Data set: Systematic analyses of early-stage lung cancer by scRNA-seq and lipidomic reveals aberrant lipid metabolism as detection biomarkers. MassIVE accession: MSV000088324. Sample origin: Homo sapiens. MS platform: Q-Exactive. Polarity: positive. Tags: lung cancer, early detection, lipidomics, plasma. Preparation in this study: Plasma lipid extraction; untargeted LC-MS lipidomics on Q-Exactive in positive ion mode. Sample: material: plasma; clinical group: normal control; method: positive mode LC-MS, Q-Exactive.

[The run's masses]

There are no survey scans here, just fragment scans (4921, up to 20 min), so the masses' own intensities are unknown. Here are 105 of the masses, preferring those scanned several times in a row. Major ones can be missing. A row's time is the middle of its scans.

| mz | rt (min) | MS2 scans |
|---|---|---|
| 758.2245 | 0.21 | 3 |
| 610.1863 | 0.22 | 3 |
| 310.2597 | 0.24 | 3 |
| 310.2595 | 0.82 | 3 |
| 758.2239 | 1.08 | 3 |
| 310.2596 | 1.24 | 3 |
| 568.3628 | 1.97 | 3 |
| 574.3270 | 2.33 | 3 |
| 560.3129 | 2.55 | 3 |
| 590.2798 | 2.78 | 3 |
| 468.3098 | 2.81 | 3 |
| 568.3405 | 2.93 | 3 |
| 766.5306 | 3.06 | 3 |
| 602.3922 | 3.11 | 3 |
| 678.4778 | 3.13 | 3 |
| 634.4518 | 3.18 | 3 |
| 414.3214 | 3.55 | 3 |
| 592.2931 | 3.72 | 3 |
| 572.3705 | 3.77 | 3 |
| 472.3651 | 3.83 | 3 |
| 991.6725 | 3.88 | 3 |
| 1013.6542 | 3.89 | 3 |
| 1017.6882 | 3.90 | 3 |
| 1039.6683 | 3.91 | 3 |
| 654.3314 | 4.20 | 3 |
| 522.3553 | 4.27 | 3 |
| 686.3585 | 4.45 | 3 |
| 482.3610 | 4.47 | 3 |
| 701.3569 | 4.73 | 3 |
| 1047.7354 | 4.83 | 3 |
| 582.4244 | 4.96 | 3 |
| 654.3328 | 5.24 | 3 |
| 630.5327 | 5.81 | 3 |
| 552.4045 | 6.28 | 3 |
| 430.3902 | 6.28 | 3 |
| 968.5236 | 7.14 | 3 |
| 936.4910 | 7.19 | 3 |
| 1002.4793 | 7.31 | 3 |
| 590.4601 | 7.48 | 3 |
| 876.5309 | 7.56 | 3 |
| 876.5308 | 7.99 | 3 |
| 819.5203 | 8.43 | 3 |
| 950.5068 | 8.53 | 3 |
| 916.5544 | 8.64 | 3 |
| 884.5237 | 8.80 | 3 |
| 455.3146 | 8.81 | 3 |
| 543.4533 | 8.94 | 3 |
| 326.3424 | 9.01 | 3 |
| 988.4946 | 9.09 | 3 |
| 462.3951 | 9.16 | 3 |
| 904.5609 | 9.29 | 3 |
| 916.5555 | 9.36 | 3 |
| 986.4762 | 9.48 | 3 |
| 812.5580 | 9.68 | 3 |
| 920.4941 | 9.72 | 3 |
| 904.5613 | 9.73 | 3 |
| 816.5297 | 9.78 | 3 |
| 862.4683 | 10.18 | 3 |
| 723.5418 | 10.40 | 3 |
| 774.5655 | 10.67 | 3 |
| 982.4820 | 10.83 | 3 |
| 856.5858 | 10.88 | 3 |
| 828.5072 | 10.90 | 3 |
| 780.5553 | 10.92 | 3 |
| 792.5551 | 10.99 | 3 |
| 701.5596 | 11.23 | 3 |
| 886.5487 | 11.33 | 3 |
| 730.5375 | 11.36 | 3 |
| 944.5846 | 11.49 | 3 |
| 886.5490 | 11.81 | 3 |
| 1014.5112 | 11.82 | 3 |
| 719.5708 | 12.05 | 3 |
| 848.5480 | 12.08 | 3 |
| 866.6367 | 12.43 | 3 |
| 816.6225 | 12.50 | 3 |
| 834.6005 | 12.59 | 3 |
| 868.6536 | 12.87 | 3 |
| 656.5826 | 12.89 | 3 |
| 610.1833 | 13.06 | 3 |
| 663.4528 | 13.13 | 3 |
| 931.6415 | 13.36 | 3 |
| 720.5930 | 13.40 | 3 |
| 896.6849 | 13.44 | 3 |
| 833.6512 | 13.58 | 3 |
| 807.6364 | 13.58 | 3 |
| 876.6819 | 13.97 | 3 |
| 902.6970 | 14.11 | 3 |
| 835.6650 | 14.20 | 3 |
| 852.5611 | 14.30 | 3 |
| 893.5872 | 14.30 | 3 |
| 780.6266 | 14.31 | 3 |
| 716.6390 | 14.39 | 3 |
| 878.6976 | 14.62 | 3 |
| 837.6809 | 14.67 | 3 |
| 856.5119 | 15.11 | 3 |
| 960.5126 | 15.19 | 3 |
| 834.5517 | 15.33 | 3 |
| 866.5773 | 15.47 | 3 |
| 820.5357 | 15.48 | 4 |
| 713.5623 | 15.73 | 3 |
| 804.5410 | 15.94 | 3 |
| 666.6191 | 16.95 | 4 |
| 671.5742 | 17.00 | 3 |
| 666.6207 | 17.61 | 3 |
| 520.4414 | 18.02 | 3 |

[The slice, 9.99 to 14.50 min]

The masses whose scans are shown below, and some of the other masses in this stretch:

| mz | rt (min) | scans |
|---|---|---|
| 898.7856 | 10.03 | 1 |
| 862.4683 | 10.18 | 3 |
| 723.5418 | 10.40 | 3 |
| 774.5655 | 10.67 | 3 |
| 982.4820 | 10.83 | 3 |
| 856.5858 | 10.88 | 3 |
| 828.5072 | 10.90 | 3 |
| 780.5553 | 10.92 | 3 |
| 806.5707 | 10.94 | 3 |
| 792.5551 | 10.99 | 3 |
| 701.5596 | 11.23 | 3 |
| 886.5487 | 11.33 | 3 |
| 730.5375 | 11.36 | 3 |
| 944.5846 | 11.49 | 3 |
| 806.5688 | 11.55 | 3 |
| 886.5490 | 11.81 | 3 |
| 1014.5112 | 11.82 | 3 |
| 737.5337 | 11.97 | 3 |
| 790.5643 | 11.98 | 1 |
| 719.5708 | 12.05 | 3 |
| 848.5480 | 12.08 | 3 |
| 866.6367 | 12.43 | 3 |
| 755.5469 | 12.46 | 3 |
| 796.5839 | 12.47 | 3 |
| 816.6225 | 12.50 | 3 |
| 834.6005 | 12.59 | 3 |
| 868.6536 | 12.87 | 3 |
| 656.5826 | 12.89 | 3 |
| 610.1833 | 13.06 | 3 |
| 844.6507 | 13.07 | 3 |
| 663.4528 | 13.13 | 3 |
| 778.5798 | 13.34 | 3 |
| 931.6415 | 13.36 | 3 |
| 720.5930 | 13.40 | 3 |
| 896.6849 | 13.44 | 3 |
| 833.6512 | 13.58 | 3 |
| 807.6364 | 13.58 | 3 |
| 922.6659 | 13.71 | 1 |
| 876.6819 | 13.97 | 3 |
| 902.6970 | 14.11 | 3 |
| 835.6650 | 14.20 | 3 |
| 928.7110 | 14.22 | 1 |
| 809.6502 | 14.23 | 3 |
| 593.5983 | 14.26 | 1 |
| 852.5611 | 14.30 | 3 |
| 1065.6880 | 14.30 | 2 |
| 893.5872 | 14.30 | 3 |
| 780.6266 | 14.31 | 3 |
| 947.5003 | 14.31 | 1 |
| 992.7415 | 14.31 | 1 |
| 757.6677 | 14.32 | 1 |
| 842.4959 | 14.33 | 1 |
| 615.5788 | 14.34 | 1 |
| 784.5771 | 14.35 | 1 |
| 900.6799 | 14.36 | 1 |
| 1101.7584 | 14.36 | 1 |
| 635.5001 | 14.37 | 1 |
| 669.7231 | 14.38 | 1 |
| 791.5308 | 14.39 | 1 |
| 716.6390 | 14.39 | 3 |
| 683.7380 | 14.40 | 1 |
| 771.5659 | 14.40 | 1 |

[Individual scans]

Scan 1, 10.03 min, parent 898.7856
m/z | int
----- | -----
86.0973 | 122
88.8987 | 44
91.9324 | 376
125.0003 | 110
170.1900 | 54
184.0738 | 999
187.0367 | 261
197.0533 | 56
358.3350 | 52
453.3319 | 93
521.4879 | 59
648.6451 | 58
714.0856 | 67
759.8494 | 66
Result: By mass alone: 170.1900 C11H24N+, 86.0973 C5H12N+.

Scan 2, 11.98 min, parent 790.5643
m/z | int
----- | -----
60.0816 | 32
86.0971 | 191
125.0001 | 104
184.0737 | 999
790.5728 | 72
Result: A weak lead: PC 34:2;O2, C42H80NO10P, [M+H]+. Confidence 0.63.
Peak formulas, by exact mass:
- m/z 790.5728 precursor
- m/z 125.0001 C2H6O4P+
- m/z 86.0971 C5H12N+

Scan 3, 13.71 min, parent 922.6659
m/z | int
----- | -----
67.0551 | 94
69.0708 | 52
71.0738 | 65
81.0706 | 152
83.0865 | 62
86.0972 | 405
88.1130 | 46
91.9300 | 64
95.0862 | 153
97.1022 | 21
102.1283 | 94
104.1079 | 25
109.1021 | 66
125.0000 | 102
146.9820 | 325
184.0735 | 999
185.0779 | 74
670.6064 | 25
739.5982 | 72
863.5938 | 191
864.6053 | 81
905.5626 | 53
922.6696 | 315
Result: Best ion formula, uncertain: C54H94NNaO7P+. This ion alone may not settle the call. Confidence 0.89.
Peak formulas, by exact mass:
- m/z 922.6696 precursor
- m/z 863.5938 C51H85NaO7P+ loss of C3H9N
- m/z 146.9820 C2H5NaO4P+
- m/z 109.1021 C8H13+
- m/z 102.1283 C6H16N+
- m/z 95.0862 C7H11+
- m/z 88.1130 C5H14N+
- m/z 86.0972 C5H12N+
- m/z 83.0865 C6H11+
- m/z 81.0706 C6H9+
- m/z 69.0708 C5H9+
- m/z 67.0551 C5H7+

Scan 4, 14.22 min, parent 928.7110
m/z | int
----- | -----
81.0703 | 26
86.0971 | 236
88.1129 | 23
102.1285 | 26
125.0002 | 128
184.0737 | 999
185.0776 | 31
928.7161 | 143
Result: Probably PC 48:6, C56H100NO8P, as [M+H-H2O]+. Confidence 0.77.
Peak formulas, by exact mass:
- m/z 928.7161 precursor
- m/z 125.0002 C2H6O4P+
- m/z 86.0971 C5H12N+

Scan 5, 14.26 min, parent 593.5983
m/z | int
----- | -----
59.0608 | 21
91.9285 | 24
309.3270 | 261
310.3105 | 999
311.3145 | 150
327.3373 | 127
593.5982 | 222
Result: Likely CCCCCCCCCCCCCCCCCC(=O)NCCNC(=O)CCCCCCCCCCCCCCCCC or a close isomer (C38H76N2O2, [M+H]+). Confidence 0.75.
Peak formulas, by exact mass:
- m/z 593.5982 precursor
- m/z 327.3373 C20H43N2O+
- m/z 310.3105 C20H40NO+
- m/z 309.3270 C20H41N2+

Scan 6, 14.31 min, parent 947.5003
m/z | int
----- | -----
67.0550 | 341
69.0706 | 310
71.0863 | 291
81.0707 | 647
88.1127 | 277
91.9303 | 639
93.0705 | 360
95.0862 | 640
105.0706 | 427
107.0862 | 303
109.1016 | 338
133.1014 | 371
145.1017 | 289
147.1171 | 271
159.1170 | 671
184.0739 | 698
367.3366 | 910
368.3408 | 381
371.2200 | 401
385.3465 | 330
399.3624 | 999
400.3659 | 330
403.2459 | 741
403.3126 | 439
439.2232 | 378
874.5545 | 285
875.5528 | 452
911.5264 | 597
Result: Losses from the precursor: HCl to 911.5264. By mass alone: 145.1017 C11H13+, 109.1016 C8H13+, 107.0862 C8H11+, 105.0706 C8H9+, 95.0862 C7H11+, 93.0705 C7H9+, 88.1127 C5H14N+, 81.0707 C6H9+, 71.0863 C5H11+, 69.0706 C5H9+, 67.0550 C5H7+.

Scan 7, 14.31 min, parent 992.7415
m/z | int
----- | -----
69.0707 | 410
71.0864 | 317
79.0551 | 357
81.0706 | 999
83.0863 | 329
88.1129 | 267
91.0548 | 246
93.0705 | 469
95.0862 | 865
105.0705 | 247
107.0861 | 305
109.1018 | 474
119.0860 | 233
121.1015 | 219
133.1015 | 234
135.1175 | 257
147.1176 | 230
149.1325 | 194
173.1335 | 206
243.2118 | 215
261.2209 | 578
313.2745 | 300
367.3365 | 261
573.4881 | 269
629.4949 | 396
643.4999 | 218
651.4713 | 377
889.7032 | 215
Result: By mass alone: 173.1335 C13H17+, 147.1176 C11H15+, 135.1175 C10H15+, 119.0860 C9H11+, 109.1018 C8H13+, 107.0861 C8H11+, 105.0705 C8H9+, 95.0862 C7H11+, 93.0705 C7H9+, 91.0548 C7H7+, 88.1129 C5H14N+, 83.0863 C6H11+, 81.0706 C6H9+, 79.0551 C6H7+, 71.0864 C5H11+, 69.0707 C5H9+. Possible markers: 91.0548 (benzyl or tropylium).

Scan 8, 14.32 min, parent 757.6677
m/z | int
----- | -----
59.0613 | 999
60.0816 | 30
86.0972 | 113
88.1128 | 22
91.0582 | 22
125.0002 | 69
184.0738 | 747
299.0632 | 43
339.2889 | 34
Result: By mass alone: 86.0972 C5H12N+, 59.0613 C2H7N2+.

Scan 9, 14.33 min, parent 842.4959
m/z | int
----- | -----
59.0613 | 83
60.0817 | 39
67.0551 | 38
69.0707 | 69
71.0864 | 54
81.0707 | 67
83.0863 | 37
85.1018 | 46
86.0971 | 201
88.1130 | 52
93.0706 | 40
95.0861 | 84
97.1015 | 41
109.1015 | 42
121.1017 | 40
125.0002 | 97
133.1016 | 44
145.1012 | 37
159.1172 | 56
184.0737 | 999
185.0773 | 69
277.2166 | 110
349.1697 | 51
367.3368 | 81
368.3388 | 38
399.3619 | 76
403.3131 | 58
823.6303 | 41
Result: By mass alone: 95.0861 C7H11+, 88.1130 C5H14N+, 86.0971 C5H12N+, 81.0707 C6H9+, 71.0864 C5H11+, 69.0707 C5H9+, 59.0613 C2H7N2+.

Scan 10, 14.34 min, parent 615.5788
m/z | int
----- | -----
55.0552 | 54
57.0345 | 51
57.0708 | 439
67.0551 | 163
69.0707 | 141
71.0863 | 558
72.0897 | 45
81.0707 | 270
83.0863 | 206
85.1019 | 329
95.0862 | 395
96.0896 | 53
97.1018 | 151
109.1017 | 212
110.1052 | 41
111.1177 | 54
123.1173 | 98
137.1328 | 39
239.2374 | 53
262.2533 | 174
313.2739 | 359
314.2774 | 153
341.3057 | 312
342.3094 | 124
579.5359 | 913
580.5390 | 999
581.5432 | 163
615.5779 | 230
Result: Comes out with scan 5, and together they fit one molecule, C38H76N2O2, as [M+H]+ there and [M+Na]+ here. Without that clue: Ion formula C37H76NO5+; adduct and structure open. What was isolated is the M+1 isotope of that ion. Confidence 0.98.

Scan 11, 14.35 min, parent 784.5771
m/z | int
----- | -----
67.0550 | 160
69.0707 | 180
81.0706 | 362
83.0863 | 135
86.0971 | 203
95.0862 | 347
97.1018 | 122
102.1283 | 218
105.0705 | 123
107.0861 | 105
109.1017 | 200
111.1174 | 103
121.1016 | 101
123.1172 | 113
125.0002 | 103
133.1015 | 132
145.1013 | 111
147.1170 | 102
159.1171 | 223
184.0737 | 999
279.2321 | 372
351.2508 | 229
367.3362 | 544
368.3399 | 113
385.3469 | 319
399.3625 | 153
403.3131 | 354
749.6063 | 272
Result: By mass alone: 111.1174 C8H15+, 109.1017 C8H13+, 107.0861 C8H11+, 105.0705 C8H9+, 102.1283 C6H16N+, 97.1018 C7H13+, 95.0862 C7H11+, 86.0971 C5H12N+, 83.0863 C6H11+, 81.0706 C6H9+, 69.0707 C5H9+, 67.0550 C5H7+.

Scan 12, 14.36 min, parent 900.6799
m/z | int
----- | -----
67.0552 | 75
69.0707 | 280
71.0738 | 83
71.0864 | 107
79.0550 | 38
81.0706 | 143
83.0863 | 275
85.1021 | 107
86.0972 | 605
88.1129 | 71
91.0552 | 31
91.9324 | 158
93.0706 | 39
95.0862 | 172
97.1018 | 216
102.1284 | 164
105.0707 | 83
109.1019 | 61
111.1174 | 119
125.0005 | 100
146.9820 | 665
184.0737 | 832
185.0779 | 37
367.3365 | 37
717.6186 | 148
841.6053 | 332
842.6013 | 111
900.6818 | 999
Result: Best ion formula, uncertain: C52H96NNaO7P+. This ion alone may not settle the call. Confidence 0.89.
Peak formulas, by exact mass:
- m/z 900.6818 precursor
- m/z 842.6013 C48H86NNaO7P+ loss of C4H10
- m/z 146.9820 C2H5NaO4P+
- m/z 111.1174 C8H15+
- m/z 109.1019 C8H13+
- m/z 105.0707 C8H9+
- m/z 102.1284 C6H16N+
- m/z 97.1018 C7H13+
- m/z 95.0862 C7H11+
- m/z 93.0706 C7H9+
- m/z 88.1129 C5H14N+
- m/z 86.0972 C5H12N+
- m/z 85.1021 C6H13+
- m/z 83.0863 C6H11+
- m/z 81.0706 C6H9+
- m/z 79.0550 C6H7+
- m/z 71.0864 C5H11+
- m/z 69.0707 C5H9+
- m/z 67.0552 C5H7+

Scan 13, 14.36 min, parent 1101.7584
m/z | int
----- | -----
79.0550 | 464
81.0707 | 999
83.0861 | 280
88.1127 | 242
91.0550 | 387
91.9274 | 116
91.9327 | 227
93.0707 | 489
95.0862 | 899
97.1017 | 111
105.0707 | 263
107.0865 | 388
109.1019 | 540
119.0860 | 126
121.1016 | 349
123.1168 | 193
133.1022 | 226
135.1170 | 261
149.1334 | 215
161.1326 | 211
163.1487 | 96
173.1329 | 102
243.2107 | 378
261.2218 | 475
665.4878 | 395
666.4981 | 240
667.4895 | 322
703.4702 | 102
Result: By mass alone: 149.1334 C11H17+, 133.1022 C10H13+, 121.1016 C9H13+, 119.0860 C9H11+, 109.1019 C8H13+, 107.0865 C8H11+, 105.0707 C8H9+, 97.1017 C7H13+, 95.0862 C7H11+, 93.0707 C7H9+, 91.0550 C7H7+, 88.1127 C5H14N+, 83.0861 C6H11+, 81.0707 C6H9+, 79.0550 C6H7+. Possible markers: 91.0550 (benzyl or tropylium).

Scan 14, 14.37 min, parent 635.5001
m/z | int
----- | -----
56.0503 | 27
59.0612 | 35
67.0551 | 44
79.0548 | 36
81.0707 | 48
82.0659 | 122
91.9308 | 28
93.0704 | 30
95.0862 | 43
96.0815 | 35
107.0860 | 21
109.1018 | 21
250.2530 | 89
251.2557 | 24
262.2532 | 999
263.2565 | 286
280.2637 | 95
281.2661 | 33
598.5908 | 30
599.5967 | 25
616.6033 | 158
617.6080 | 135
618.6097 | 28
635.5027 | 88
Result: Ion formula C37H72KO5+; adduct and structure open. This ion alone may not settle the call. Some main peaks are unassigned, so the spectrum may be mixed.

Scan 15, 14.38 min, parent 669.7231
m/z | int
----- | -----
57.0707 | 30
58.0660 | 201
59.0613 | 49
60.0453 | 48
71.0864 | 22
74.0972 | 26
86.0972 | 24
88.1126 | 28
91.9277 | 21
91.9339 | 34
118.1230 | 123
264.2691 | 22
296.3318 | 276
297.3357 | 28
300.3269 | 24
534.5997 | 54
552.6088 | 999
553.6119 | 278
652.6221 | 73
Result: By mass alone: 118.1230 C6H16NO+, 58.0660 C3H8N+.

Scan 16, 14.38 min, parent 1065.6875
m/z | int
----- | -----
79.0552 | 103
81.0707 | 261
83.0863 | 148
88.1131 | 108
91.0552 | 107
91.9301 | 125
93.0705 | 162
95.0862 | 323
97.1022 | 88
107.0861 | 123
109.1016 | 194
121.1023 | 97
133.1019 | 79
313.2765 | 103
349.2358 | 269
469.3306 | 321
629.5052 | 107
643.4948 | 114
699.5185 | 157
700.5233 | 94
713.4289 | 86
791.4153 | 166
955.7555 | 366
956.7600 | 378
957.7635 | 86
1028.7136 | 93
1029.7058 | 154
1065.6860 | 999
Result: By mass alone: 133.1019 C10H13+, 121.1023 C9H13+, 109.1016 C8H13+, 107.0861 C8H11+, 97.1022 C7H13+, 95.0862 C7H11+, 93.0705 C7H9+, 91.0552 C7H7+, 88.1131 C5H14N+, 83.0863 C6H11+, 81.0707 C6H9+, 79.0552 C6H7+. Possible markers: 91.0552 (benzyl or tropylium).

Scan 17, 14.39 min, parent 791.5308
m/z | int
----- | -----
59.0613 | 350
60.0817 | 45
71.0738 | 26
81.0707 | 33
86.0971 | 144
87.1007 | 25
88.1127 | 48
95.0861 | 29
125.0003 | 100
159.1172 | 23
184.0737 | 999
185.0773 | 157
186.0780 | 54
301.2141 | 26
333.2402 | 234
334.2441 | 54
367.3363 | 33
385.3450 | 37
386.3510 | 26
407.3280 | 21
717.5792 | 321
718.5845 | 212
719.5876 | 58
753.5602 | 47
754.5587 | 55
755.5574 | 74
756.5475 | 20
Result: By mass alone: 86.0971 C5H12N+, 59.0613 C2H7N2+.

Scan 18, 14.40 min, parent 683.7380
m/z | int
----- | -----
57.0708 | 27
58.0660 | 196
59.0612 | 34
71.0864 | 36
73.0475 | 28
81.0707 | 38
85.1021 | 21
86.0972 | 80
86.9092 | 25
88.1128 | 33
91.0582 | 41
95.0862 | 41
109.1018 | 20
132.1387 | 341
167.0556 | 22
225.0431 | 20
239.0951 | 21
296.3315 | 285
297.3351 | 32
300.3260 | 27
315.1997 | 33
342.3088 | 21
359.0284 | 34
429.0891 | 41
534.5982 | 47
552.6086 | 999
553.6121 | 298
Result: By mass alone: 132.1387 C7H18NO+, 86.0972 C5H12N+, 58.0660 C3H8N+.

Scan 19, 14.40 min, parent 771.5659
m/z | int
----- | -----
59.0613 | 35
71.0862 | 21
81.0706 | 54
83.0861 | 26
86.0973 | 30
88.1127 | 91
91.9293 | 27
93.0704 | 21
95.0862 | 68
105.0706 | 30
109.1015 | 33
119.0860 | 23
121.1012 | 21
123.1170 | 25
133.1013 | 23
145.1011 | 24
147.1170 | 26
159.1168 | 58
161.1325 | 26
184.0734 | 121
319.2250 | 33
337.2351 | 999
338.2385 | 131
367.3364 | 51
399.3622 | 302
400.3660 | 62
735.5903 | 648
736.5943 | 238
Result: Losses from the precursor: HCl to 735.5903. By mass alone: 95.0862 C7H11+, 88.1127 C5H14N+, 81.0706 C6H9+.

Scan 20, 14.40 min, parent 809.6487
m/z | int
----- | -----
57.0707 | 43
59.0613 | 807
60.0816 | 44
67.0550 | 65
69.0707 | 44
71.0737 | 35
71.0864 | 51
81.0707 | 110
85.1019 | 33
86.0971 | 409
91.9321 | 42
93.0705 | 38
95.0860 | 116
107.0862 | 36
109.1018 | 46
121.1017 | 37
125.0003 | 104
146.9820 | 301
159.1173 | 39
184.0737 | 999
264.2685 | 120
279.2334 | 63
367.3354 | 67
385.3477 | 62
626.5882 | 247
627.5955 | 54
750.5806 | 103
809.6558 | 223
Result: Best ion formula, uncertain: C45H91N2NaO6P+. Confidence 0.58.
Peak formulas, by exact mass:
- m/z 809.6558 precursor
- m/z 750.5806 C42H82NNaO6P+ loss of C3H9N
- m/z 109.1018 C8H13+
- m/z 95.0860 C7H11+
- m/z 86.0971 C5H12N+
- m/z 81.0707 C6H9+
- m/z 71.0864 C5H11+
- m/z 69.0707 C5H9+
- m/z 67.0550 C5H7+
- m/z 60.0816 C3H10N+
- m/z 59.0613 C2H7N2+
- m/z 57.0707 C4H9+

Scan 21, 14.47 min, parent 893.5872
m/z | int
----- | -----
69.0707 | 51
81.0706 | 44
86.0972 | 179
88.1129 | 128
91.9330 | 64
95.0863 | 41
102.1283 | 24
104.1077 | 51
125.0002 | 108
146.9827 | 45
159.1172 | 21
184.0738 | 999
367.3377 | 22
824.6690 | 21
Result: By mass alone: 104.1077 C5H14NO+, 88.1129 C5H14N+, 86.0972 C5H12N+, 69.0707 C5H9+.

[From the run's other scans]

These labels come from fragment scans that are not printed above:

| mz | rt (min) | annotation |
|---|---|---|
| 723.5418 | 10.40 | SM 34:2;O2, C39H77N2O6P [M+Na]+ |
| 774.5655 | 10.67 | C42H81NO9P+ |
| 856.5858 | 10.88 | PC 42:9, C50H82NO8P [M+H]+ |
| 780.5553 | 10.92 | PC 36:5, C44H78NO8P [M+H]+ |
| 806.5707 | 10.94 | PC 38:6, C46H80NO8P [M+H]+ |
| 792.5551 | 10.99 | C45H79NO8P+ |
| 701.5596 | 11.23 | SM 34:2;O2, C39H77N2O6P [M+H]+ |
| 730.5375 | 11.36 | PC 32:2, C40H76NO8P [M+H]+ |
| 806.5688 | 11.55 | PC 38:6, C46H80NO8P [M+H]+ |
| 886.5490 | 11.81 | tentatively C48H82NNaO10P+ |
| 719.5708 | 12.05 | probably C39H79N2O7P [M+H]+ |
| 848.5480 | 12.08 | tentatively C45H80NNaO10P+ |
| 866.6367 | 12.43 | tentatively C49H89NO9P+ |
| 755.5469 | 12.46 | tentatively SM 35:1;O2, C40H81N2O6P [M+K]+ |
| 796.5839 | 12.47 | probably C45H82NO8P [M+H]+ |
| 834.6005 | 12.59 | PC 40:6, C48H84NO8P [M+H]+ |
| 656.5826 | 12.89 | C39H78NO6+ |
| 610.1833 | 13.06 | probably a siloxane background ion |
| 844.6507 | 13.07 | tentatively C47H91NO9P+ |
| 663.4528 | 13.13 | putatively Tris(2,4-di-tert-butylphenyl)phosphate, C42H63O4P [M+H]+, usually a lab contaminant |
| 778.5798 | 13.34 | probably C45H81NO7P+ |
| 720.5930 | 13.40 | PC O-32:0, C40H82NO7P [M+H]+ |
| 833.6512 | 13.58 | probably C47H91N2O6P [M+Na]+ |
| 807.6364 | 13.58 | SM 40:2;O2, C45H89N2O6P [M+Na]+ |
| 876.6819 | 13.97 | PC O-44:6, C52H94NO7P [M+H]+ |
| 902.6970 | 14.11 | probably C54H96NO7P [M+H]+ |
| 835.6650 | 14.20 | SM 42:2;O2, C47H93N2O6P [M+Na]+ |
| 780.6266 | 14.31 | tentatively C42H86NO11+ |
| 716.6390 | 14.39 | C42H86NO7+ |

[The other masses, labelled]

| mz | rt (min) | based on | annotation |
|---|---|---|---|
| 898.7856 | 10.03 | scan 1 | no label |
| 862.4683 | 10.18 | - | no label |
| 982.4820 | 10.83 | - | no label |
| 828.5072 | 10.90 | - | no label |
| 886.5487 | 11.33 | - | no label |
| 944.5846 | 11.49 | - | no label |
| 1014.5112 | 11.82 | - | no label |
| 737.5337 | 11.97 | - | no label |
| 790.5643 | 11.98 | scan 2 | tentatively PC 34:2;O2, C42H80NO10P [M+H]+ |
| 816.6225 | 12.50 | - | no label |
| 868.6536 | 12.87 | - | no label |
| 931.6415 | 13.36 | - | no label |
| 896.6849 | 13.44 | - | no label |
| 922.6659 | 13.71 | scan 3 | tentatively C54H94NNaO7P+ |
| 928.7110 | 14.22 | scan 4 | likely PC 48:6, C56H100NO8P [M+H-H2O]+ |
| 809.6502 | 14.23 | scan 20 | tentatively C45H91N2NaO6P+ |
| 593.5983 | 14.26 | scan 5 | likely CCCCCCCCCCCCCCCCCC(=O)NCCNC(=O)CCCCCCCCCCCCCCCCC or an isomer, C38H76N2O2 [M+H]+, usually a lab contaminant |
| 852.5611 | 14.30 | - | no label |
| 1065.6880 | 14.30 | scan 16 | no label |
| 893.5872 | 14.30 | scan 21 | no label |
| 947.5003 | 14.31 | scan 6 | no label |
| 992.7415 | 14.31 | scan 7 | no label |
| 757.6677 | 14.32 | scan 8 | no label |
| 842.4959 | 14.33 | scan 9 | no label |
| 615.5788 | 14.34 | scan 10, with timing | probably [M+Na]+ of the molecule that gives 593.5983 (C38H76N2O2), usually a lab contaminant |
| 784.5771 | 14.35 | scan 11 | no label |
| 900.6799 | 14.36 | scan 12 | tentatively C52H96NNaO7P+ |
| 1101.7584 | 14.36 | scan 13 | no label |
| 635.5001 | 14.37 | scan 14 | probably C37H72KO5+ (the spectrum may be mixed) |
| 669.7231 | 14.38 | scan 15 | no label |
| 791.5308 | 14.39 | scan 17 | no label |
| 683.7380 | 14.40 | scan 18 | no label |
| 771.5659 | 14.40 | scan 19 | no label |

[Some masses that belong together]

- At 14.26 min, 2 masses probably come from one molecule, likely CCCCCCCCCCCCCCCCCC(=O)NCCNC(=O)CCCCCCCCCCCCCCCCC or an isomer (C38H76N2O2), usually a lab contaminant: 593.5983 [M+H]+ and 615.5788 [M+Na]+.